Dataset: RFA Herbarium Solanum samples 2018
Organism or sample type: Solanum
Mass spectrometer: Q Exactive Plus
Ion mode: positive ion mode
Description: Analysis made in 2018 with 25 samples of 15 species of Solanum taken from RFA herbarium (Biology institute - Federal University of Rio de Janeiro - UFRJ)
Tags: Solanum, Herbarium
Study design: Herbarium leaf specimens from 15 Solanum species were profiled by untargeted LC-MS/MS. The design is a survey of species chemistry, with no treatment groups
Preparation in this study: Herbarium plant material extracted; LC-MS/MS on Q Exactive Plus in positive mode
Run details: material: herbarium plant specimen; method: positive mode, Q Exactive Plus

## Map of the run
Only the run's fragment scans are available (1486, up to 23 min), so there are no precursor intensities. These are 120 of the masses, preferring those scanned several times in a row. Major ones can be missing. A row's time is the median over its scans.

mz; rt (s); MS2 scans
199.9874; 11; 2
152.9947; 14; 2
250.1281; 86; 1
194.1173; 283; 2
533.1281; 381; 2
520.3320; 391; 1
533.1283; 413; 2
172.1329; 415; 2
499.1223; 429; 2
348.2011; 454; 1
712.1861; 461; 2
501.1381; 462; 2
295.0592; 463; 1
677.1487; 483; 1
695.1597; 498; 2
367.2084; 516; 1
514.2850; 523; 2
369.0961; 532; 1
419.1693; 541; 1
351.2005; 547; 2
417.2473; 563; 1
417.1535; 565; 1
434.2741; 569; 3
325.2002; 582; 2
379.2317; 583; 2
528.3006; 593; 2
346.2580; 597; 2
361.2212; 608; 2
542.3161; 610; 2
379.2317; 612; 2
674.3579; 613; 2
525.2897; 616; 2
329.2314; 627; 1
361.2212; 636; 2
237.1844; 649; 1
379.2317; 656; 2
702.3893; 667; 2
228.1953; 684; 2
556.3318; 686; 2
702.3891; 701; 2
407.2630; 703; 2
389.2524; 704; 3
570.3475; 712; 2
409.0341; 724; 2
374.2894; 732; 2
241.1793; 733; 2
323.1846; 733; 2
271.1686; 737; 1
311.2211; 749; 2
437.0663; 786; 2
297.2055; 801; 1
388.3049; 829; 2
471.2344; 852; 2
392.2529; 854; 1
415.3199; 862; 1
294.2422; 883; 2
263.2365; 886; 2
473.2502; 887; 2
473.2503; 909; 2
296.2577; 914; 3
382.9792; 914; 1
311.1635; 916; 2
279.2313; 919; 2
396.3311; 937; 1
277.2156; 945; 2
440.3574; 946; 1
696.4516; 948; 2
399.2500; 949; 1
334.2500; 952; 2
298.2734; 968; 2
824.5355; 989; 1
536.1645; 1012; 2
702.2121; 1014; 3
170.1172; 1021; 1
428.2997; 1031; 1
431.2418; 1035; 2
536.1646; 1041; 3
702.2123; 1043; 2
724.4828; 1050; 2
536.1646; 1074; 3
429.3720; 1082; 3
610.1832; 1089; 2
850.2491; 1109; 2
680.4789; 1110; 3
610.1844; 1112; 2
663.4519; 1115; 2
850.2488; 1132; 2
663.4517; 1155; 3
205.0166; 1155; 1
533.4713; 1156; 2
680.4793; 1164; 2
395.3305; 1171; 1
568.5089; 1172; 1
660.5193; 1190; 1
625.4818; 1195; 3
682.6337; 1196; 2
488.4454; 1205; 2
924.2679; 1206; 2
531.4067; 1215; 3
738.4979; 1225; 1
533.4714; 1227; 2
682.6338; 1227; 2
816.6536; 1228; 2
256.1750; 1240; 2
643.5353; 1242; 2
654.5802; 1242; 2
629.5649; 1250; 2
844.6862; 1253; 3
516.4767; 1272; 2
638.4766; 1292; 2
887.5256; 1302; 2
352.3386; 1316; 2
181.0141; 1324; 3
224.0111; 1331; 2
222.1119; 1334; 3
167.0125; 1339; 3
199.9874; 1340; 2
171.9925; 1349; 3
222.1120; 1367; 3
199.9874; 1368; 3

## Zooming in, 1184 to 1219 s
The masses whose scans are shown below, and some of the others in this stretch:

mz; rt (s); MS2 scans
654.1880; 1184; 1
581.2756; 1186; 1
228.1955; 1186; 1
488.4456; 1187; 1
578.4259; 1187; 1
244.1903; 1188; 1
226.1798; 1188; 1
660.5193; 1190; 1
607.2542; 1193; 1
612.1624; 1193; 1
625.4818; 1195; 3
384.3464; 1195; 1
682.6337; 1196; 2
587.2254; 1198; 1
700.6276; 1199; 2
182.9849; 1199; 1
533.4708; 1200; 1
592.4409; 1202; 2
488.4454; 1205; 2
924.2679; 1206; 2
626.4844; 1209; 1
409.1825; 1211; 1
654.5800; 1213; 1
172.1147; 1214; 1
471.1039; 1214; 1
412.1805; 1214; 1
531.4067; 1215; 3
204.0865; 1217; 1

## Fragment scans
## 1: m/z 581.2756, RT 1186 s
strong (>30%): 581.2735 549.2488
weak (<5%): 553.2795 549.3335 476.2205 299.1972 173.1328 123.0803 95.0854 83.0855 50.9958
Precursor loses CH4O to 549.2488. Fragments with one fitting formula: 95.0854 C7H11+. Formula: undetermined. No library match.

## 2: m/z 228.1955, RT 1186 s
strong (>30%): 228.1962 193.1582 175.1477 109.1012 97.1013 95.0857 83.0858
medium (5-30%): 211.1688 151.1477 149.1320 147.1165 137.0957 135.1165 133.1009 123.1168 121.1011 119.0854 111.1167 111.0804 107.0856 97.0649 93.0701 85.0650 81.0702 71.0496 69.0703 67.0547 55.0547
Composition C13H26NO2+; not identified further. Estimated probability 1.00. Class: Fatty Acyls.
Annotated peaks: 55.0547: C4H7+ | 67.0547: C5H7+ | 69.0703: C5H9+ | 71.0496: C4H7O+ | 81.0702: C6H9+ | 83.0858: C6H11+ | 85.0650: C5H9O+ | 93.0701: C7H9+ | 95.0857: C7H11+ | 97.0649: C6H9O+ | 97.1013: C7H13+ | 107.0856: C8H11+ | 109.1012: C8H13+ | 111.0804: C7H11O+ | 111.1167: C8H15+ | 119.0854: C9H11+ | 121.1011: C9H13+ | 123.1168: C9H15+ | 133.1009: C10H13+ | 135.1165: C10H15+ | 147.1165: C11H15+ | 149.1320: C11H17+ | 151.1477: C11H19+ | 175.1477: C13H19+ | 193.1582: C13H21O+ | 211.1688: C13H23O2+ | 228.1962: precursor

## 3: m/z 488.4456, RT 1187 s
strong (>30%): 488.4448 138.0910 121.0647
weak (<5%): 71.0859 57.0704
N-Tetracosanoyltyramine, C32H57NO2, [M+H]+, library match (level 2). SMILES c1cc(O)ccc1CCNC(=O)CCCCCCCCCCCCCCCCCCCCCCC Branching and double-bond position are not determined by this spectrum. Compound class: Benzenoids / Phenols.
Annotated peaks: 57.0704: C4H9+ | 71.0859: C5H11+ | 121.0647: C8H9O+ | 138.0910: C8H12NO+ | 488.4448: precursor

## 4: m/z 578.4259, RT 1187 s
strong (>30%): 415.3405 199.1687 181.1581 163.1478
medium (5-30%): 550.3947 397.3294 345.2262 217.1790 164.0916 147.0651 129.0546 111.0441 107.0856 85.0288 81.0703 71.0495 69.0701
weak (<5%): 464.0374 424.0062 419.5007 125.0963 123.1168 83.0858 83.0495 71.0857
Ion C30H60NO9+, likely [M+NH4]+ of C30H56O9; structure open. Estimated probability 0.96. Class: Fatty Acyls.
Candidates for C30H56O9 [M+NH4]+, with the chance of each: 0.27 CCCCCCCCCC(CC(=O)O)OC(=O)CC(CCCCCCCCC)OC1OC(C)C(O)C(O)C1O | 0.73 other
Annotated peaks: 69.0701: C5H9+ | 71.0495: C4H7O+ | 81.0703: C6H9+ | 83.0495: C5H7O+ | 83.0858: C6H11+ | 85.0288: C4H5O2+ | 107.0856: C8H11+ | 111.0441: C6H7O2+ | 123.1168: C9H15+ | 129.0546: C6H9O3+ | 147.0651: C6H11O4+ | 163.1478: C12H19+ | 164.0916: C6H14NO4+ | 181.1581: C12H21O+ | 199.1687: C12H23O2+ | 217.1790: C12H25O3+ | 345.2262: C18H33O6+ | 397.3294: C24H45O4+ | 415.3405: C24H47O5+ | 550.3947: C28H56NO9+

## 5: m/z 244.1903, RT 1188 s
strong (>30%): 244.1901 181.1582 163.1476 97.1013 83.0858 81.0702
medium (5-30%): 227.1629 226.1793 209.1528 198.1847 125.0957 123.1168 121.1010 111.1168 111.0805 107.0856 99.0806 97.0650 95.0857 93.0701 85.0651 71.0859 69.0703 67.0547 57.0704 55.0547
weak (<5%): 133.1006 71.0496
Level 3: related to the [M+H]+ ion of Brassylic acid, O=C(O)CCCCCCCCCCCC(=O)O, with +HN -O (-0.9840 Da). 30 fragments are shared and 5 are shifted. Likely C13H25NO3, observed as [M+H]+. Probably O replaced by NH (such as acid to amide); the site is not known. The scaffold is a hypothesis.
Annotated peaks: 55.0547: C4H7+ | 57.0704: C4H9+ | 67.0547: C5H7+ | 69.0703: C5H9+ | 71.0496: C4H7O+ | 71.0859: C5H11+ | 81.0702: C6H9+ | 83.0858: C6H11+ | 85.0651: C5H9O+ | 93.0701: C7H9+ | 95.0857: C7H11+ | 97.0650: C6H9O+ | 97.1013: C7H13+ | 107.0856: C8H11+ | 111.0805: C7H11O+ | 121.1010: C9H13+ | 123.1168: C9H15+ | 125.0957: C8H13O+ | 163.1476: C12H19+ | 181.1582: C12H21O+ | 198.1847: C12H24NO+ | 209.1528: C13H21O2+ | 226.1793: C13H24NO2+ | 227.1629: C13H23O3+ | 244.1901: precursor

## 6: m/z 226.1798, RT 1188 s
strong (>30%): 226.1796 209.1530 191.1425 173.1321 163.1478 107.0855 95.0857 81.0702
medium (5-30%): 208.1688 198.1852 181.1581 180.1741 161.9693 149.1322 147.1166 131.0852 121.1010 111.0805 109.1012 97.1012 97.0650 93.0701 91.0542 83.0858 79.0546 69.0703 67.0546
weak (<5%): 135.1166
Elutes with scan 5, and the two masses fit one molecule, C13H25NO3, as [M+H]+ there and [M+H-H2O]+ here. That would make the ion C13H24NO2+.
Annotated peaks: 67.0546: C5H7+ | 69.0703: C5H9+ | 79.0546: C6H7+ | 81.0702: C6H9+ | 83.0858: C6H11+ | 91.0542: C7H7+ | 93.0701: C7H9+ | 95.0857: C7H11+ | 97.0650: C6H9O+ | 97.1012: C7H13+ | 107.0855: C8H11+ | 109.1012: C8H13+ | 111.0805: C7H11O+ | 121.1010: C9H13+ | 131.0852: C10H11+ | 135.1166: C10H15+ | 147.1166: C11H15+ | 149.1322: C11H17+ | 163.1478: C12H19+ | 173.1321: C13H17+ | 180.1741: C12H22N+ | 181.1581: C12H21O+ | 191.1425: C13H19O+ | 198.1852: C12H24NO+ | 208.1688: C13H22NO+ | 209.1530: C13H21O2+ | 226.1796: precursor

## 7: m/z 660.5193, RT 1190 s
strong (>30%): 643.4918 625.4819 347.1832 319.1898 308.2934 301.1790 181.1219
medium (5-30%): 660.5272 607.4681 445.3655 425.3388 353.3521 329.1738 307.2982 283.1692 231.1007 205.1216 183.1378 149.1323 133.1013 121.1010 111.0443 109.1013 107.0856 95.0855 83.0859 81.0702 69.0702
Composition C40H70NO6+; not identified further. Estimated probability 0.93.
Annotated peaks: 69.0702: C5H9+ | 81.0702: C6H9+ | 83.0859: C6H11+ | 95.0855: C7H11+ | 107.0856: C8H11+ | 109.1013: C8H13+ | 111.0443: C6H7O2+ | 121.1010: C9H13+ | 133.1013: C10H13+ | 149.1323: C11H17+ | 181.1219: C11H17O2+ | 183.1378: C11H19O2+ | 205.1216: C13H17O2+ | 231.1007: C14H15O3+ | 283.1692: C19H23O2+ | 301.1790: C19H25O3+ | 307.2982: C21H39O+ | 308.2934: C20H38NO+ | 319.1898: C19H27O4+ | 329.1738: C20H25O4+ | 445.3655: C29H49O3+ | 625.4819: C40H65O5+ | 643.4918: C40H67O6+

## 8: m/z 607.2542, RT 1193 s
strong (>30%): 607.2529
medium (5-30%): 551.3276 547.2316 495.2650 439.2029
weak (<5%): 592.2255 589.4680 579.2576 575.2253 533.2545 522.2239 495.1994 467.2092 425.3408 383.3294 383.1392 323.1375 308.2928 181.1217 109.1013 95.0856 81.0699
Ion C35H35N4O6+, likely [M+H]+ of C35H34N4O6; structure open. Estimated probability 0.87. Class: Tetrapyrroles and derivatives.
Annotated peaks: 95.0856: C7H11+ | 181.1217: C11H17O2+ | 323.1375: C19H19N2O3+ | 383.1392: C24H19N2O3+ | 439.2029: C31H25N3+• | 495.2650: C32H35N2O3+ | 533.2545: C33H33N4O3+ | 547.2316: C33H31N4O4+ | 579.2576: C34H35N4O5+ | 607.2529: precursor

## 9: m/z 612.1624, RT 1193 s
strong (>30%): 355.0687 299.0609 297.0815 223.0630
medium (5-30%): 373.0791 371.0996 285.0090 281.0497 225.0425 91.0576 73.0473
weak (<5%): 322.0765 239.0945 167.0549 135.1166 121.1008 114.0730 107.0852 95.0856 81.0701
Likely siloxane background ion. Estimated probability 0.95.

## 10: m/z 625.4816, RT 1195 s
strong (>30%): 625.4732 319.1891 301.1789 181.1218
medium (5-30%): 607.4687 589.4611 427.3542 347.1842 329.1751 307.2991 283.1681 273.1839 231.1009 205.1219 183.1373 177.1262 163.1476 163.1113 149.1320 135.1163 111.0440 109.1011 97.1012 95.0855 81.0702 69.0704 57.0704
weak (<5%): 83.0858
Ion formula probably C40H65O5+. Estimated probability 0.78.
Annotated peaks: 57.0704: C4H9+ | 69.0704: C5H9+ | 81.0702: C6H9+ | 83.0858: C6H11+ | 95.0855: C7H11+ | 97.1012: C7H13+ | 109.1011: C8H13+ | 111.0440: C6H7O2+ | 135.1163: C10H15+ | 149.1320: C11H17+ | 163.1113: C11H15O+ | 163.1476: C12H19+ | 177.1262: C12H17O+ | 181.1218: C11H17O2+ | 183.1373: C11H19O2+ | 205.1219: C13H17O2+ | 231.1009: C14H15O3+ | 273.1839: C18H25O2+ | 283.1681: C19H23O2+ | 301.1789: C19H25O3+ | 307.2991: C21H39O+ | 319.1891: C19H27O4+ | 329.1751: C20H25O4+ | 347.1842: C20H27O5+ | 589.4611: C40H61O3+

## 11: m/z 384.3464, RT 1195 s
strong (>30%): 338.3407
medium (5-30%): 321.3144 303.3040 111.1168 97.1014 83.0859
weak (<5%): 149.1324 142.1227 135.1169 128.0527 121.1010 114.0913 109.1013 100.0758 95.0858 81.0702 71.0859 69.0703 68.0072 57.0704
Ion C23H46NO3+, likely [M+H]+ of C23H45NO3; structure open. Estimated probability 0.96. Class: Fatty Acyls.
Annotated peaks: 57.0704: C4H9+ | 69.0703: C5H9+ | 83.0859: C6H11+ | 97.1014: C7H13+ | 111.1168: C8H15+ | 135.1169: C10H15+ | 303.3040: C22H39+ | 321.3144: C22H41O+ | 338.3407: C22H44NO+

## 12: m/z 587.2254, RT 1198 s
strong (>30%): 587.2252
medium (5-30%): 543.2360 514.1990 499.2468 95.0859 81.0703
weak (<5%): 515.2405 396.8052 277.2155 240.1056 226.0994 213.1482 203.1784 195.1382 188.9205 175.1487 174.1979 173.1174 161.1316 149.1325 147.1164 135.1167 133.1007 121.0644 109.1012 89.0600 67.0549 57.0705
Precursor loses CO2 to 543.2360. Fragments with one fitting formula: 173.1174 C9H17O3+, 149.1325 C11H17+, 147.1164 C11H15+, 135.1167 C10H15+, 133.1007 C10H13+, 121.0644 C8H9O+, 109.1012 C8H13+, 95.0859 C7H11+, 89.0600 C4H9O2+. Commonly read as 89.0600 (polyethylene glycol unit), though other structures fit. Tentative formulas, best first: C34H35O9+, score 0.30. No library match.

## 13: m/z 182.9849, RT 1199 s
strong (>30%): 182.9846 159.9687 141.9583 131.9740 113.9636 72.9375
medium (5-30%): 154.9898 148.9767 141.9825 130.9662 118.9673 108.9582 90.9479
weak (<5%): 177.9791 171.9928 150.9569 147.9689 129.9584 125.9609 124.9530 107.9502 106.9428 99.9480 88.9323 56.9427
Likely inorganic or metal-containing ion. Estimated probability 0.80.

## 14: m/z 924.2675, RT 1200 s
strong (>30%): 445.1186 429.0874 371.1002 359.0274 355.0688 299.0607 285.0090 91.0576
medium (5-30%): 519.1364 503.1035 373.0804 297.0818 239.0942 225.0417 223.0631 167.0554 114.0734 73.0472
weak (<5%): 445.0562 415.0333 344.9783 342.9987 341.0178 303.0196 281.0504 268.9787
Likely siloxane background ion. Estimated probability 0.95.

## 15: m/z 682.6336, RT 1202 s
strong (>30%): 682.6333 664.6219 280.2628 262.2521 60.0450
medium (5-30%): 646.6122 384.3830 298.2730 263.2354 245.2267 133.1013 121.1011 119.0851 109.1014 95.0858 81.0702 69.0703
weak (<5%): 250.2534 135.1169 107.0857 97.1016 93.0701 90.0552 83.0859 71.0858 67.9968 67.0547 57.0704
Ion C42H84NO5+, likely [M+H]+ of C42H83NO5; structure open. Estimated probability 0.96.
Annotated peaks: 57.0704: C4H9+ | 60.0450: C2H6NO+ | 67.0547: C5H7+ | 69.0703: C5H9+ | 71.0858: C5H11+ | 81.0702: C6H9+ | 83.0859: C6H11+ | 90.0552: C3H8NO2+ | 93.0701: C7H9+ | 95.0858: C7H11+ | 97.1016: C7H13+ | 107.0857: C8H11+ | 109.1014: C8H13+ | 119.0851: C9H11+ | 121.1011: C9H13+ | 133.1013: C10H13+ | 135.1169: C10H15+ | 245.2267: C18H29+ | 250.2534: C17H32N+ | 262.2521: C18H32N+ | 280.2628: C18H34NO+ | 298.2730: C18H36NO2+ | 384.3830: C24H50NO2+ | 646.6122: C42H80NO3+ | 664.6219: C42H82NO4+ | 682.6333: precursor

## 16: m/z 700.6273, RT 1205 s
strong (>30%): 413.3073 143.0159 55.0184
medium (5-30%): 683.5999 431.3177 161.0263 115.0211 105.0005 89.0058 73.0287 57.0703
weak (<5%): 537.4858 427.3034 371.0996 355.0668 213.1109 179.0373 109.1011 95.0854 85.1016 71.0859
Ion formula probably C42H86NO4S+. Estimated probability 0.57.
Annotated peaks: 55.0184: C3H3O+ | 57.0703: C4H9+ | 73.0287: C3H5O2+ | 89.0058: C3H5OS+ | 105.0005: C3H5O2S+ | 115.0211: C5H7OS+ | 143.0159: C6H7O2S+ | 161.0263: C6H9O3S+ | 431.3177: C24H47O4S+ | 683.5999: C42H83O4S+

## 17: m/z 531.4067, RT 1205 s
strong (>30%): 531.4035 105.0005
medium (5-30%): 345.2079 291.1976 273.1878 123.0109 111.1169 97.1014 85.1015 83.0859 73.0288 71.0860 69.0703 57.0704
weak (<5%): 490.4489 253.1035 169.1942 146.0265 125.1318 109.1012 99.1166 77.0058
Level 3: C30H58O5S | [M+H]+ | CCCCCCCCCCCCOC(=O)CCSCCC(=O)OCCCCCCC(O)CCCCC or isomer Chain, branch and double-bond positions are not determined. Belongs to Organic acids and derivatives > Carboxylic acids and derivatives.
Annotated peaks: 71.0860: C5H11+ | 73.0288: C3H5O2+ | 77.0058: C2H5OS+ | 83.0859: C6H11+ | 85.1015: C6H13+ | 97.1014: C7H13+ | 99.1166: C7H15+ | 105.0005: C3H5O2S+ | 111.1169: C8H15+ | 123.0109: C3H7O3S+ | 125.1318: C9H17+ | 169.1942: C12H25+ | 273.1878: C15H29O2S+ | 291.1976: C15H31O3S+ | 345.2079: C18H33O4S+ | 531.4035: precursor

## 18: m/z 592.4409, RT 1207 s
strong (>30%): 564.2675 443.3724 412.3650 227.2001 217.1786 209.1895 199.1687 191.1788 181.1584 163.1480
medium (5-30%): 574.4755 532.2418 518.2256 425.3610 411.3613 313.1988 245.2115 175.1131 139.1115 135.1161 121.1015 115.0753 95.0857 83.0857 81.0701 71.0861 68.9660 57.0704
Tentative formulas, best first: C31H62NO9+, score 0.64. Assuming C31H62NO9+: peaks explained: 443.3724 C26H51O5+, 425.3610 C26H49O4+, 411.3613 C29H47O+, 245.2115 C14H29O3+, 227.2001 C14H27O2+, 217.1786 C12H25O3+, 209.1895 C14H25O+, 199.1687 C12H23O2+, 191.1788 C14H23+, 181.1584 C12H21O+, 163.1480 C12H19+, 139.1115 C9H15O+, 135.1161 C10H15+, 121.1015 C9H13+, 115.0753 C6H11O2+, 95.0857 C7H11+, 83.0857 C6H11+, 81.0701 C6H9+, 71.0861 C5H11+, 57.0704 C4H9+. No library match.

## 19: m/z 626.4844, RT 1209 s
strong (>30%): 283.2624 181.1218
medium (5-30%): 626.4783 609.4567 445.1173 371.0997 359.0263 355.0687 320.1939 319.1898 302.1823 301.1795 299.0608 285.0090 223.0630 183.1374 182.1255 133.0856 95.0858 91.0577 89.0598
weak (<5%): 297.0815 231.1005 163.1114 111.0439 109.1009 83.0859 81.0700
Ion formula probably C40H65O5+. What was isolated is the M+1 isotope of that ion. Estimated probability 0.74.

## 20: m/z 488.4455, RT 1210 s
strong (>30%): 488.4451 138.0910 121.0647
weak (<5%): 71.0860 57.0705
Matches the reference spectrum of N-Tetracosanoyltyramine. Formula C32H57NO2, ion [M+H]+, structure CCCCCCCCCCCCCCCCCCCCCCCC(=O)NCCc1ccc(O)cc1. Branching and double-bond position are not determined by this spectrum. (Benzenoids / Phenols).
Annotated peaks: 57.0705: C4H9+ | 71.0860: C5H11+ | 121.0647: C8H9O+ | 138.0910: C8H12NO+ | 488.4451: precursor

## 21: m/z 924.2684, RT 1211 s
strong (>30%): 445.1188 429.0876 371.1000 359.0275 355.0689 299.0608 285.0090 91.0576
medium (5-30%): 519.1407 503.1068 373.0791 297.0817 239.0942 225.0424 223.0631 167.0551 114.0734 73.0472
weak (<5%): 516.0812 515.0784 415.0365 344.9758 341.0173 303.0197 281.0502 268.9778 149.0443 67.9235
Likely siloxane background ion. Estimated probability 0.95.

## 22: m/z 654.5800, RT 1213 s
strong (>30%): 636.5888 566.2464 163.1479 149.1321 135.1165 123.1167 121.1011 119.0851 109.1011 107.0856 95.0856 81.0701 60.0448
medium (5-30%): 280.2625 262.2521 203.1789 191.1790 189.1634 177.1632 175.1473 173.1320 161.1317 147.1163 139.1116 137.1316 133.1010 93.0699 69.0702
Ion formula probably C43H76NO3+. Estimated probability 0.61.
Annotated peaks: 69.0702: C5H9+ | 81.0701: C6H9+ | 93.0699: C7H9+ | 95.0856: C7H11+ | 107.0856: C8H11+ | 109.1011: C8H13+ | 119.0851: C9H11+ | 121.1011: C9H13+ | 123.1167: C9H15+ | 133.1010: C10H13+ | 135.1165: C10H15+ | 137.1316: C10H17+ | 139.1116: C9H15O+ | 147.1163: C11H15+ | 149.1321: C11H17+ | 161.1317: C12H17+ | 163.1479: C12H19+ | 173.1320: C13H17+ | 175.1473: C13H19+ | 177.1632: C13H21+ | 189.1634: C14H21+ | 191.1790: C14H23+ | 203.1789: C15H23+ | 262.2521: C18H32N+ | 280.2625: C18H34NO+

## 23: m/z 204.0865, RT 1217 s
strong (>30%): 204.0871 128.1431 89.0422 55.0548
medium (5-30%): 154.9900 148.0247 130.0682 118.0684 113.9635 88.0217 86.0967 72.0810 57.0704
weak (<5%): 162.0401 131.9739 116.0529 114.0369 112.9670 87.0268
Composition C9H18NS2+; not identified further. Estimated probability 0.94.
Annotated peaks: 55.0548: C4H7+ | 57.0704: C4H9+ | 72.0810: C4H10N+ | 86.0967: C5H12N+ | 87.0268: C4H7S+ | 88.0217: C3H6NS+ | 89.0422: C4H9S+ | 114.0369: C5H8NS+ | 116.0529: C5H10NS+ | 118.0684: C5H12NS+ | 128.1431: C8H18N+ | 130.0682: C6H12NS+ | 148.0247: C5H10NS2+ | 162.0401: C6H12NS2+ | 204.0871: precursor

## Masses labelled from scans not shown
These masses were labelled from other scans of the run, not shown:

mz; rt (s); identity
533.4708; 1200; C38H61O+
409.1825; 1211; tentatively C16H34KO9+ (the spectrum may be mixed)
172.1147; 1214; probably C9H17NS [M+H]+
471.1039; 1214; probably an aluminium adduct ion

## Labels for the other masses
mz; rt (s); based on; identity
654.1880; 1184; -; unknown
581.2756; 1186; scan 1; unknown
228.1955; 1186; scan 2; C13H26NO2+
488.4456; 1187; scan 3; putatively N-Tetracosanoyltyramine or an isomer, C32H57NO2 [M+H]+
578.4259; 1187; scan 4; probably C30H56O9 [M+NH4]+
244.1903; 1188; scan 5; probably C13H25NO3 [M+H]+
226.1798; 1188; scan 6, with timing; probably [M+H-H2O]+ of the molecule that gives 244.1903 (C13H25NO3)
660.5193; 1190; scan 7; C40H70NO6+
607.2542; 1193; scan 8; probably C35H34N4O6 [M+H]+
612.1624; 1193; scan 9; probably a siloxane background ion
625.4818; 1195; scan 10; tentatively C40H65O5+
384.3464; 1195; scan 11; probably C23H45NO3 [M+H]+
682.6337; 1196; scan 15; probably C42H83NO5 [M+H]+
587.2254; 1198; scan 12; unknown
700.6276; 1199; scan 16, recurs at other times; tentatively C42H86NO4S+ (perhaps background, or a peak's tail)
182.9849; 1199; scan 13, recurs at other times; probably an inorganic or metal-containing ion (perhaps background, or a peak's tail)
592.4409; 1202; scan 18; unknown
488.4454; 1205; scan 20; putatively N-Tetracosanoyltyramine or an isomer, C32H57NO2 [M+H]+
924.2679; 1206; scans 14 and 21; probably a siloxane background ion
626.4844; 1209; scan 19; perhaps an isotope peak of C40H65O5+
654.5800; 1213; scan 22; tentatively C43H76NO3+
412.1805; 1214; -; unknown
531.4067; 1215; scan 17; tentatively CCCCCCCCCCCCOC(=O)CCSCCC(=O)OCCCCCCC(O)CCCCC or an isomer, C30H58O5S [M+H]+, usually a lab contaminant
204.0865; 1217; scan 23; C9H18NS2+

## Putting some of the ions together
- At 1188 s, 2 masses probably come from one molecule, C13H25NO3: 244.1903 [M+H]+ and 226.1798 [M+H-H2O]+.